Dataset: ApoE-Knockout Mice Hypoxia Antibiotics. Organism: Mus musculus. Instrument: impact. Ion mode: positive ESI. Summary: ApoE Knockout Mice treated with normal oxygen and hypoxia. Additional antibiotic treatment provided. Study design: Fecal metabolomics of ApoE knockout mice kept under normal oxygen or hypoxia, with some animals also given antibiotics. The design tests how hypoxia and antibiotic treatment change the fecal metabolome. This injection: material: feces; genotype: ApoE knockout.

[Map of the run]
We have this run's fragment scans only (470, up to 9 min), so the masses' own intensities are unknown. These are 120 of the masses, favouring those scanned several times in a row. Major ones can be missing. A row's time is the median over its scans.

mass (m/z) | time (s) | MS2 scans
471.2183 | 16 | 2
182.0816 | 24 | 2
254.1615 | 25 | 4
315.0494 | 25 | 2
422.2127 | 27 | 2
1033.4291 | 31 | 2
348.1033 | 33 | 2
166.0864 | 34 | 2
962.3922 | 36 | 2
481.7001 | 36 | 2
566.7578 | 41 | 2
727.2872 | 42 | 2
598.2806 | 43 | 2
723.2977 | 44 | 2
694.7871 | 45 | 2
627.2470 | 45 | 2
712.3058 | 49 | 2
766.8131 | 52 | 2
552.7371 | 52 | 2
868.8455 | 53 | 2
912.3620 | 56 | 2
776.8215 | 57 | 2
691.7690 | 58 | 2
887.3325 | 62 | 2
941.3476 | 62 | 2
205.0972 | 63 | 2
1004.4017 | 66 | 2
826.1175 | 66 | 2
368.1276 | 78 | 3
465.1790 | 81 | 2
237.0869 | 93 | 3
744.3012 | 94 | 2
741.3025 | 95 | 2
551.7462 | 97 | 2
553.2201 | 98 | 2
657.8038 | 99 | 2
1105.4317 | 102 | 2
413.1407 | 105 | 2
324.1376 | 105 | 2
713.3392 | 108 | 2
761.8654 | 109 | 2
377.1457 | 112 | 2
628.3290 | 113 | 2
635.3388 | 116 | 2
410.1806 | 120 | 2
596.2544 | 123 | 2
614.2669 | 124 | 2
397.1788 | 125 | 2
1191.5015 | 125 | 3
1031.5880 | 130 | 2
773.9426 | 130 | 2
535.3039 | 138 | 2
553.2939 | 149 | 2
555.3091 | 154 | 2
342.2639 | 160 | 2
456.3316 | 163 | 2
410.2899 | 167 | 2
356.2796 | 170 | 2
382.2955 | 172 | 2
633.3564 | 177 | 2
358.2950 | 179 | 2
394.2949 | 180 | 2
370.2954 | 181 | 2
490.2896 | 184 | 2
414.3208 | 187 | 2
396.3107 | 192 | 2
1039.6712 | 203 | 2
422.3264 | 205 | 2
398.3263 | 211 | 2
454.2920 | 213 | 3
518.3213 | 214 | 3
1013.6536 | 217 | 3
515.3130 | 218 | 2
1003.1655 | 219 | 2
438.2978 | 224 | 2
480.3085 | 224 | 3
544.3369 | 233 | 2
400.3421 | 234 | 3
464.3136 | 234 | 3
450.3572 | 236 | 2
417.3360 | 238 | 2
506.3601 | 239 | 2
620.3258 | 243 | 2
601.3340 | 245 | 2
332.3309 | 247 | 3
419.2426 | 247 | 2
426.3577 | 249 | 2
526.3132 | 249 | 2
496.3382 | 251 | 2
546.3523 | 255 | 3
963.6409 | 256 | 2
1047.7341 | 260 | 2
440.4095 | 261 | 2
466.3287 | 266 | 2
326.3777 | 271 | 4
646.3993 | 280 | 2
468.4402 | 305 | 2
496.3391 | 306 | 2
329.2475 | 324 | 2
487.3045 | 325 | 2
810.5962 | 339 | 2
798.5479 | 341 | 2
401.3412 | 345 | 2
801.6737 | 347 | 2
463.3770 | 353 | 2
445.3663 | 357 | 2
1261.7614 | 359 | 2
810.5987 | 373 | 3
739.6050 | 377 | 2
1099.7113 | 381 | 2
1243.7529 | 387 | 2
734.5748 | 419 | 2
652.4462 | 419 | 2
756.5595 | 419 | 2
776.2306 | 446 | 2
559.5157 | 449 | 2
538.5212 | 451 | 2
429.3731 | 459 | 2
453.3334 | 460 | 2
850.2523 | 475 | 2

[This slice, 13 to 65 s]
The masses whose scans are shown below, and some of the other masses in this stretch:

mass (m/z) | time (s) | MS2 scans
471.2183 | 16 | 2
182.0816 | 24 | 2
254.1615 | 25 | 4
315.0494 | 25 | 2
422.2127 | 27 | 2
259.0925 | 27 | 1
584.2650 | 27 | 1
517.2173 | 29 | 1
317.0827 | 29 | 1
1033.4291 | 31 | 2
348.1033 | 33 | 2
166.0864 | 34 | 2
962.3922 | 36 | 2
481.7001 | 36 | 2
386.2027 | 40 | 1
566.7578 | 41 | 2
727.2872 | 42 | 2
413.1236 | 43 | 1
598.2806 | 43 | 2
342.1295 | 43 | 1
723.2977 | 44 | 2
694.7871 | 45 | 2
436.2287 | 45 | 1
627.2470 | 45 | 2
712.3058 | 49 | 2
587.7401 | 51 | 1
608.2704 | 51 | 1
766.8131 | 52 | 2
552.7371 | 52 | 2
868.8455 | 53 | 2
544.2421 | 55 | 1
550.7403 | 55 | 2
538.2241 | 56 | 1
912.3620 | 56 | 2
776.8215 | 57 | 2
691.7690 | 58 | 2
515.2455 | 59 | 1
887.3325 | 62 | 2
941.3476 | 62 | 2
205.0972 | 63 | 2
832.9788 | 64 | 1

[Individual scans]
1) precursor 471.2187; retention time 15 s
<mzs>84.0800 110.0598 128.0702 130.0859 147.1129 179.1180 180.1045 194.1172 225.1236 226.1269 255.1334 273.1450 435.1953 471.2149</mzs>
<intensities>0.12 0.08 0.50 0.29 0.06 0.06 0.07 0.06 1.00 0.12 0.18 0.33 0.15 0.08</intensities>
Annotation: Ion formula C18H35N2O12+; adduct and structure open. Confidence 0.98.

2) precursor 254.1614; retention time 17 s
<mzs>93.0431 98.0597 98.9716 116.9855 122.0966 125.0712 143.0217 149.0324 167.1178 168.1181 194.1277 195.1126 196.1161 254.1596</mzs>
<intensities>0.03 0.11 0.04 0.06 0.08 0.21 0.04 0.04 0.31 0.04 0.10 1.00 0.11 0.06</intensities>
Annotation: Tentatively Verpacamide A, NC(N)=NCCCC1NC(=O)C2CCCN2C1=O or a related isomer (C11H19N5O2, [M+H]+). Confidence 0.64. Class: Carboxylic acids and derivatives.

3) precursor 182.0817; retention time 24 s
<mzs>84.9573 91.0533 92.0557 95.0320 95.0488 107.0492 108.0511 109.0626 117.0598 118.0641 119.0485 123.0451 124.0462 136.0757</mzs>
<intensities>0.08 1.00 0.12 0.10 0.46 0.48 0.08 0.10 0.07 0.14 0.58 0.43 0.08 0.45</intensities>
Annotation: Level 3: C9H11NO3 | [M+H]+ | Tyrosine or isomer | NC(Cc1ccc(O)cc1)C(=O)O. Belongs to Organic acids and derivatives / Carboxylic acids and derivatives.

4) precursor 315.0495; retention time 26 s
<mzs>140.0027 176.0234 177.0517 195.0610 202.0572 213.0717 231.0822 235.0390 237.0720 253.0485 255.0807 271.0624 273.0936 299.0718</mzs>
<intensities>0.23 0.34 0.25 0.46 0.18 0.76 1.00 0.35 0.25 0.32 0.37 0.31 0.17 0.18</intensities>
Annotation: Ion formula C16H11O7+; adduct and structure open. This scan alone may not settle the call. Much of the strong signal is not assigned to this ion.

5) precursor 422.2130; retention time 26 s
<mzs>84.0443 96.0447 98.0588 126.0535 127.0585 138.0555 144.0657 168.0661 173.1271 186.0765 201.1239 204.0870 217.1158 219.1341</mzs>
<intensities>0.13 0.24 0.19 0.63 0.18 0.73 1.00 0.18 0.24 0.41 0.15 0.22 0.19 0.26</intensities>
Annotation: Precursor loses C8H13NO5 to 219.1341. Ion C17H32N3O9+, likely [M+H]+ of C17H31N3O9; structure open. Confidence 0.87.
Possible structures for C17H31N3O9 [M+H]+ (probability):
- 0.17 CC(=O)NC1C(OC(C)C(N)C(=O)NC(C(=O)O)C(C)C)OC(CO)C(O)C1O (in silico)
- 0.83 none of these

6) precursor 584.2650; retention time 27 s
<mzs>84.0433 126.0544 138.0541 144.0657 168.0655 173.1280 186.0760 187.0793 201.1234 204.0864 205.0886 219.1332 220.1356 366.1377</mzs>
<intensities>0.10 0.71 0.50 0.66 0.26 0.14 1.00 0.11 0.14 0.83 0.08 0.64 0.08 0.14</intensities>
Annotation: Ion C23H42N3O14+, likely [M+H]+ of C23H41N3O14; structure open. Confidence 0.97.

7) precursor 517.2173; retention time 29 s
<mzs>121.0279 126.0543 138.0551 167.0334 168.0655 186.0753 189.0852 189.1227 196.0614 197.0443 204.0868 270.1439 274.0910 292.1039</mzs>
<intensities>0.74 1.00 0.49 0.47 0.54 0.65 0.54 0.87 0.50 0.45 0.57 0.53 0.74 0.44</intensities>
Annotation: By mass alone: 138.0551 C7H8NO2+. Formula: undetermined. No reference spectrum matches.

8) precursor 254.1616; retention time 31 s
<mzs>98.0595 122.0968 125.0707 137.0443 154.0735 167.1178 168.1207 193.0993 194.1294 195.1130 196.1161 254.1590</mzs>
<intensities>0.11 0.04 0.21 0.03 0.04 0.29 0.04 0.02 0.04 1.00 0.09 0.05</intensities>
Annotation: Tentatively Verpacamide A, NC(N)=NCCCC1NC(=O)C2CCCN2C1=O or a related isomer (C11H19N5O2, [M+H]+). Confidence 0.68. Class: Carboxylic acids and derivatives.

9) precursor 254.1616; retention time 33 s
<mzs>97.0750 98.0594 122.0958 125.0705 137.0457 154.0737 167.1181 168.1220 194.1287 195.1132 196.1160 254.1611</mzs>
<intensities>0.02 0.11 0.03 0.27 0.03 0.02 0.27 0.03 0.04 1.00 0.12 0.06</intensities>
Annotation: Tentatively Verpacamide A, NC(N)=NCCCC1NC(=O)C2CCCN2C1=O or a related isomer (C11H19N5O2, [M+H]+). Confidence 0.68. Class: Carboxylic acids and derivatives.

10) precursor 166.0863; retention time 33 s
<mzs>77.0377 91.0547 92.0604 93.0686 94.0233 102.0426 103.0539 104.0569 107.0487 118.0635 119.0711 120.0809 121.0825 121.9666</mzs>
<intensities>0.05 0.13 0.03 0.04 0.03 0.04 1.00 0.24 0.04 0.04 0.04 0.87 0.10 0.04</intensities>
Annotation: Precursor loses CH2O2 to 120.0809, C2H5NO2 to 91.0547. Ion C9H12NO2+, likely [M+H]+ of C9H11NO2; structure open. This scan alone may not settle the call. Confidence 0.85.
Possible structures for C9H11NO2 [M+H]+ (probability):
- 0.30 Phenylalanine, NC(Cc1ccccc1)C(=O)O
- 0.70 none of these

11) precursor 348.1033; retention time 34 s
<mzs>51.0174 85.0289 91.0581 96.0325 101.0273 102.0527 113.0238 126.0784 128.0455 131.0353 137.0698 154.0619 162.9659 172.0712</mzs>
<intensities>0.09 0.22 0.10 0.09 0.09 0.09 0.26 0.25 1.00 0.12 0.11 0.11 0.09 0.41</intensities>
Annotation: Precursor loses C6H8O6 to 172.0712. Ion C12H18N3O9+, likely [M+H]+ of C12H17N3O9; structure open. Confidence 0.78.
Possible structures for C12H17N3O9 [M+H]+ (probability):
- 0.40 Cc1ncc([N+](=O)[O-])n1CCOC1OC(C(=O)O)C(O)C(O)C1O
- 0.06 Cc1nc([N+](=O)[O-])cn1CCOC1OC(C(=O)O)C(O)C(O)C1O (in silico)
- 0.54 none of these

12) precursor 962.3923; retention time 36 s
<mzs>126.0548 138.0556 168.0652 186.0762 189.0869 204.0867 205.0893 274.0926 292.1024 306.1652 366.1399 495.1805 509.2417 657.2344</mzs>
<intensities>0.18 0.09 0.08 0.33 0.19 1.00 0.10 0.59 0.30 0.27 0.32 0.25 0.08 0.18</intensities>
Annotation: By mass alone: 138.0556 C7H8NO2+. Formula: undetermined. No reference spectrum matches.

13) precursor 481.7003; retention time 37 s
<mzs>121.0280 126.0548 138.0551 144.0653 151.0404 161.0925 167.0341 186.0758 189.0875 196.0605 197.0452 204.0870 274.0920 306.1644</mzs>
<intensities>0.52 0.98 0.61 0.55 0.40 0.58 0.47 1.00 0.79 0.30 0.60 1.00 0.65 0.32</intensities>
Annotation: By mass alone: 144.0653 C6H10NO3+, 138.0551 C7H8NO2+. Formula: undetermined. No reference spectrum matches.

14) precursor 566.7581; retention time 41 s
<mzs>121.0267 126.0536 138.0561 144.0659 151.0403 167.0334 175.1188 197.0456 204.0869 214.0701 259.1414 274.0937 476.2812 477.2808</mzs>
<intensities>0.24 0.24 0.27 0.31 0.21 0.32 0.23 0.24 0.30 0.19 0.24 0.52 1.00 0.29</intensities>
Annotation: By mass alone: 144.0659 C6H10NO3+. Formula: undetermined. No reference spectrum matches.

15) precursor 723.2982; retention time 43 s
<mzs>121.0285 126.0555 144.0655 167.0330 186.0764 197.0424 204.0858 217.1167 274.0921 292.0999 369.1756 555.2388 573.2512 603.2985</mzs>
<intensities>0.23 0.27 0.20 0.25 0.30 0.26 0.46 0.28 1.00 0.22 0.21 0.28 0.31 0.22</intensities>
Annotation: By mass alone: 144.0655 C6H10NO3+, 126.0555 C6H8NO2+. Formula: undetermined. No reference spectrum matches.

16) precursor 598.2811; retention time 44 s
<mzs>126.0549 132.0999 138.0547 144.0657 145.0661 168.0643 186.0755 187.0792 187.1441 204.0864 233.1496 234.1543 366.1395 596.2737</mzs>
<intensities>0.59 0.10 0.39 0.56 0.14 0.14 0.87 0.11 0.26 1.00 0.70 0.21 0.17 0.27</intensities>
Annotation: Ion C24H44N3O14+, likely [M+H]+ of C24H43N3O14; structure open. Confidence 0.95. Class: Organooxygen compounds.
Possible structures for C24H43N3O14 [M+H]+ (probability):
- 0.08 CCC(C)C(NC(=O)C(N)C(C)OC1OC(CO)C(O)C(OC2OC(CO)C(O)C(O)C2O)C1NC(C)=O)C(=O)O (in silico)
- 0.04 CC(=O)NC1C(OC(C)C(N)C(=O)NC(CC(C)C)C(=O)O)OC(CO)C(O)C1OC1OC(CO)C(O)C(O)C1O (in silico)
- 0.88 none of these

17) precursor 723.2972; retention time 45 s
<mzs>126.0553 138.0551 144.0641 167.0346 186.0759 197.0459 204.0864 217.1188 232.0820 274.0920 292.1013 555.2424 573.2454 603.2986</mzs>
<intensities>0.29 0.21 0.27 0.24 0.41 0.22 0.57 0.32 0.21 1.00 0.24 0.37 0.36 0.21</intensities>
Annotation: By mass alone: 138.0551 C7H8NO2+, 126.0553 C6H8NO2+. Formula: undetermined. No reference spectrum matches.

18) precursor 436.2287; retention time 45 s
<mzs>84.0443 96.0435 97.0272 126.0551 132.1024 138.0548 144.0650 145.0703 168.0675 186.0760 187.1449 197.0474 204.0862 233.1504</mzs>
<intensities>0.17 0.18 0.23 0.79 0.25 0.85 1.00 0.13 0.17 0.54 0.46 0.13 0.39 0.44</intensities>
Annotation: Ion C18H34N3O9+, likely [M+H]+ of C18H33N3O9; structure open. Confidence 0.93. Class: Organooxygen compounds.
Possible structures for C18H33N3O9 [M+H]+ (probability):
- 0.10 CC(=O)NC1C(OC(C)C(N)C(=O)NC(CC(C)C)C(=O)O)OC(CO)C(O)C1O (in silico)
- 0.06 CCC(C)C(NC(=O)C(N)C(C)OC1OC(CO)C(O)C(O)C1NC(C)=O)C(=O)O (in silico)
- 0.84 none of these

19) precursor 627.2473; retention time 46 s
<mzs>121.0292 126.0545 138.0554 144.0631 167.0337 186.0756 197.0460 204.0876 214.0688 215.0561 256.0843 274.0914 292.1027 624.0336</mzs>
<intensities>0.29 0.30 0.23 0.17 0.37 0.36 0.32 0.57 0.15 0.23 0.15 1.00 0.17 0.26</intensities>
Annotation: By mass alone: 138.0554 C7H8NO2+. Formula: undetermined. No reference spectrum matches.

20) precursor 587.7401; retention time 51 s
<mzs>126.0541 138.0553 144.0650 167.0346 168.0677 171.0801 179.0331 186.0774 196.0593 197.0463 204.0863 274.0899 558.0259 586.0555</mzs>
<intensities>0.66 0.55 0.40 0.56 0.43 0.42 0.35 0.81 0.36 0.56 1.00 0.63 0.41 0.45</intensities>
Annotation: By mass alone: 144.0650 C6H10NO3+, 138.0553 C7H8NO2+. Formula: undetermined. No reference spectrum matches.

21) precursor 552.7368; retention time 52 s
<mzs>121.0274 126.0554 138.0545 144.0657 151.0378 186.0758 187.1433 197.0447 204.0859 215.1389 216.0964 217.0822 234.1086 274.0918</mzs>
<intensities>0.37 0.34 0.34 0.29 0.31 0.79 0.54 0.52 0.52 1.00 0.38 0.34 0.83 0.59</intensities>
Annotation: By mass alone: 144.0657 C6H10NO3+, 126.0554 C6H8NO2+. Formula: undetermined. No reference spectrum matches.

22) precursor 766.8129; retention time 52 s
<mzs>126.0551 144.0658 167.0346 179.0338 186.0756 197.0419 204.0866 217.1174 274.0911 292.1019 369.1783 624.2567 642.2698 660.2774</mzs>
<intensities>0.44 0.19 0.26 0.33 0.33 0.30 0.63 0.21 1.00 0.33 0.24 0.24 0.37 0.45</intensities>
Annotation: By mass alone: 144.0658 C6H10NO3+, 126.0551 C6H8NO2+. Formula: undetermined. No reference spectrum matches.

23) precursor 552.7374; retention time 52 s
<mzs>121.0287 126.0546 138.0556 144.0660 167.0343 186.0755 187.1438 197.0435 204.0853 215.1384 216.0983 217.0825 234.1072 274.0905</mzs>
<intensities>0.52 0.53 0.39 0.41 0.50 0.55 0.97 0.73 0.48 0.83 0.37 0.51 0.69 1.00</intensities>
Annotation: By mass alone: 144.0660 C6H10NO3+, 138.0556 C7H8NO2+. Formula: undetermined. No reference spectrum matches.

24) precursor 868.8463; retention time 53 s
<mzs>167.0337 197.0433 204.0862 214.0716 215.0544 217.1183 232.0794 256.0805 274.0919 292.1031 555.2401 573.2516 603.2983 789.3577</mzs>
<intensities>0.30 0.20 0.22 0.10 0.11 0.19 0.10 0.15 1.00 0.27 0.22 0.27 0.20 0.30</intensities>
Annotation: Formula: undetermined. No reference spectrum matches.

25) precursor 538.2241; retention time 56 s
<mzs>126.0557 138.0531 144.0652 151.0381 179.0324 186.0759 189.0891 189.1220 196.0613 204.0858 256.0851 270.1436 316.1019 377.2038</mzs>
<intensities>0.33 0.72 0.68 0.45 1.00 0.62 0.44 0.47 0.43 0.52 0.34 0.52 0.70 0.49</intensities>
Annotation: By mass alone: 144.0652 C6H10NO3+, 126.0557 C6H8NO2+. Formula: undetermined. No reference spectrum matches.

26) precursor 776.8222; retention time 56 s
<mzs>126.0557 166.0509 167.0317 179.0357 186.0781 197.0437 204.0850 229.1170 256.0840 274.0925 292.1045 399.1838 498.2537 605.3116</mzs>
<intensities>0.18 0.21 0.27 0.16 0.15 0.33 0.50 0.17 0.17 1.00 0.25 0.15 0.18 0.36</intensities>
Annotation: By mass alone: 126.0557 C6H8NO2+. Formula: undetermined. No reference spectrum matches.

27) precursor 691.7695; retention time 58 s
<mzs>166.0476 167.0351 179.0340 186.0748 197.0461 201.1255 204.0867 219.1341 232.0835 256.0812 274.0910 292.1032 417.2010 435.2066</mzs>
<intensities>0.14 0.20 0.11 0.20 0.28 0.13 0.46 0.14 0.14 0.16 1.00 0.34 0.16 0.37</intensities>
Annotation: Formula: undetermined. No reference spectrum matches.

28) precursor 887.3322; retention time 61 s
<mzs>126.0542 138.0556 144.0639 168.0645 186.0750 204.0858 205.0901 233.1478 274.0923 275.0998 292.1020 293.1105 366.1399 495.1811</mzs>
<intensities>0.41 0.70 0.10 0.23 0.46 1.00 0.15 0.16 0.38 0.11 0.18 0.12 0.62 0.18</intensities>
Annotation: By mass alone: 138.0556 C7H8NO2+. Formula: undetermined. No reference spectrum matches.

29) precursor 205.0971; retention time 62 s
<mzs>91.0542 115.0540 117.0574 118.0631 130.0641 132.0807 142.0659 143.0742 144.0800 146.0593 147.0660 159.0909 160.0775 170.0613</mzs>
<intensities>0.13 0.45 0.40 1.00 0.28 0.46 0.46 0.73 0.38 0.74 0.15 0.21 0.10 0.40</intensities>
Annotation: Precursor loses CH2O2 to 159.0909, C2H5NO2 to 130.0641. Likely Tryptophan, NC(Cc1c[nH]c2ccccc12)C(=O)O (C11H12N2O2, [M+H]+). Confidence 0.70. Class: Indoles and derivatives.
Possible structures for C11H12N2O2 [M+H]+ (probability):
- 0.70 Tryptophan, NC(Cc1c[nH]c2ccccc12)C(=O)O
- 0.30 none of these

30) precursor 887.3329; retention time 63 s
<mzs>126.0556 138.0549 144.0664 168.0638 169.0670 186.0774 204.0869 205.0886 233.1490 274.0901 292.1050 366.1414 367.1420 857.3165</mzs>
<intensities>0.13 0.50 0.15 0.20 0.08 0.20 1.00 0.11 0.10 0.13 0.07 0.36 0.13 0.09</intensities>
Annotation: By mass alone: 138.0549 C7H8NO2+, 126.0556 C6H8NO2+. Formula: undetermined. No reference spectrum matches.

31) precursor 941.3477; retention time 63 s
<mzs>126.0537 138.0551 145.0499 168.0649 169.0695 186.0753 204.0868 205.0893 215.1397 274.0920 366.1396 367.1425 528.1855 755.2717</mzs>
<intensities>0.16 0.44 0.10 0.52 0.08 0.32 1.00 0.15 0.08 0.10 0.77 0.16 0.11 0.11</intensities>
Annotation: By mass alone: 138.0551 C7H8NO2+. Formula: undetermined. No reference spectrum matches.

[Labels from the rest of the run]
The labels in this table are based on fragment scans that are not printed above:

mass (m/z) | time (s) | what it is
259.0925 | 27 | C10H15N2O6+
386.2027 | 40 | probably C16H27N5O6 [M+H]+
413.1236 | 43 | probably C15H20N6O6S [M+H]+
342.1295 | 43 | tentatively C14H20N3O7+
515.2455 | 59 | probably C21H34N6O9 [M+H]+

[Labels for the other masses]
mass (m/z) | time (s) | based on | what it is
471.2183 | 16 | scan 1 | C18H35N2O12+
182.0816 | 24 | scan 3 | tentatively Tyrosine or an isomer, C9H11NO3 [M+H]+
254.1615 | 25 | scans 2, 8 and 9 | tentatively Verpacamide A or an isomer, C11H19N5O2 [M+H]+
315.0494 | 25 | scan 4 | probably C16H11O7+ (the spectrum may be mixed)
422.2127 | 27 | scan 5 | probably C17H31N3O9 [M+H]+
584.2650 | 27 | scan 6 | probably C23H41N3O14 [M+H]+
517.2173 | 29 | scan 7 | unassigned
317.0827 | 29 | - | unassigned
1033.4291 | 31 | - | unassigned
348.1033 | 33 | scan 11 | probably C12H17N3O9 [M+H]+
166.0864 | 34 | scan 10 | probably C9H11NO2 [M+H]+
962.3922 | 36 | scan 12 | unassigned
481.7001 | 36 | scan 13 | unassigned
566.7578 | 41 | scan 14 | unassigned
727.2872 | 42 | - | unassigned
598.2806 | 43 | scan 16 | probably C24H43N3O14 [M+H]+
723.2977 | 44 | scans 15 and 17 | unassigned
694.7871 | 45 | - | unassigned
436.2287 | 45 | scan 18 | probably C18H33N3O9 [M+H]+
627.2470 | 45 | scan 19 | unassigned
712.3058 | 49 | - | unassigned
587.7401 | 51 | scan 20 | unassigned
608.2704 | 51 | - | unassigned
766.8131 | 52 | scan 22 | unassigned
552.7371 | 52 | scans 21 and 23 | unassigned
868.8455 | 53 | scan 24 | unassigned
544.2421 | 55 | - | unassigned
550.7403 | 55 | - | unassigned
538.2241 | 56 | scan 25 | unassigned
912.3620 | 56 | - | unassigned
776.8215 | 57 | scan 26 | unassigned
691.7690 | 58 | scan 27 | unassigned
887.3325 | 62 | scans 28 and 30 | unassigned
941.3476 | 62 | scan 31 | unassigned
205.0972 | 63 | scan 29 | likely Tryptophan, C11H12N2O2 [M+H]+
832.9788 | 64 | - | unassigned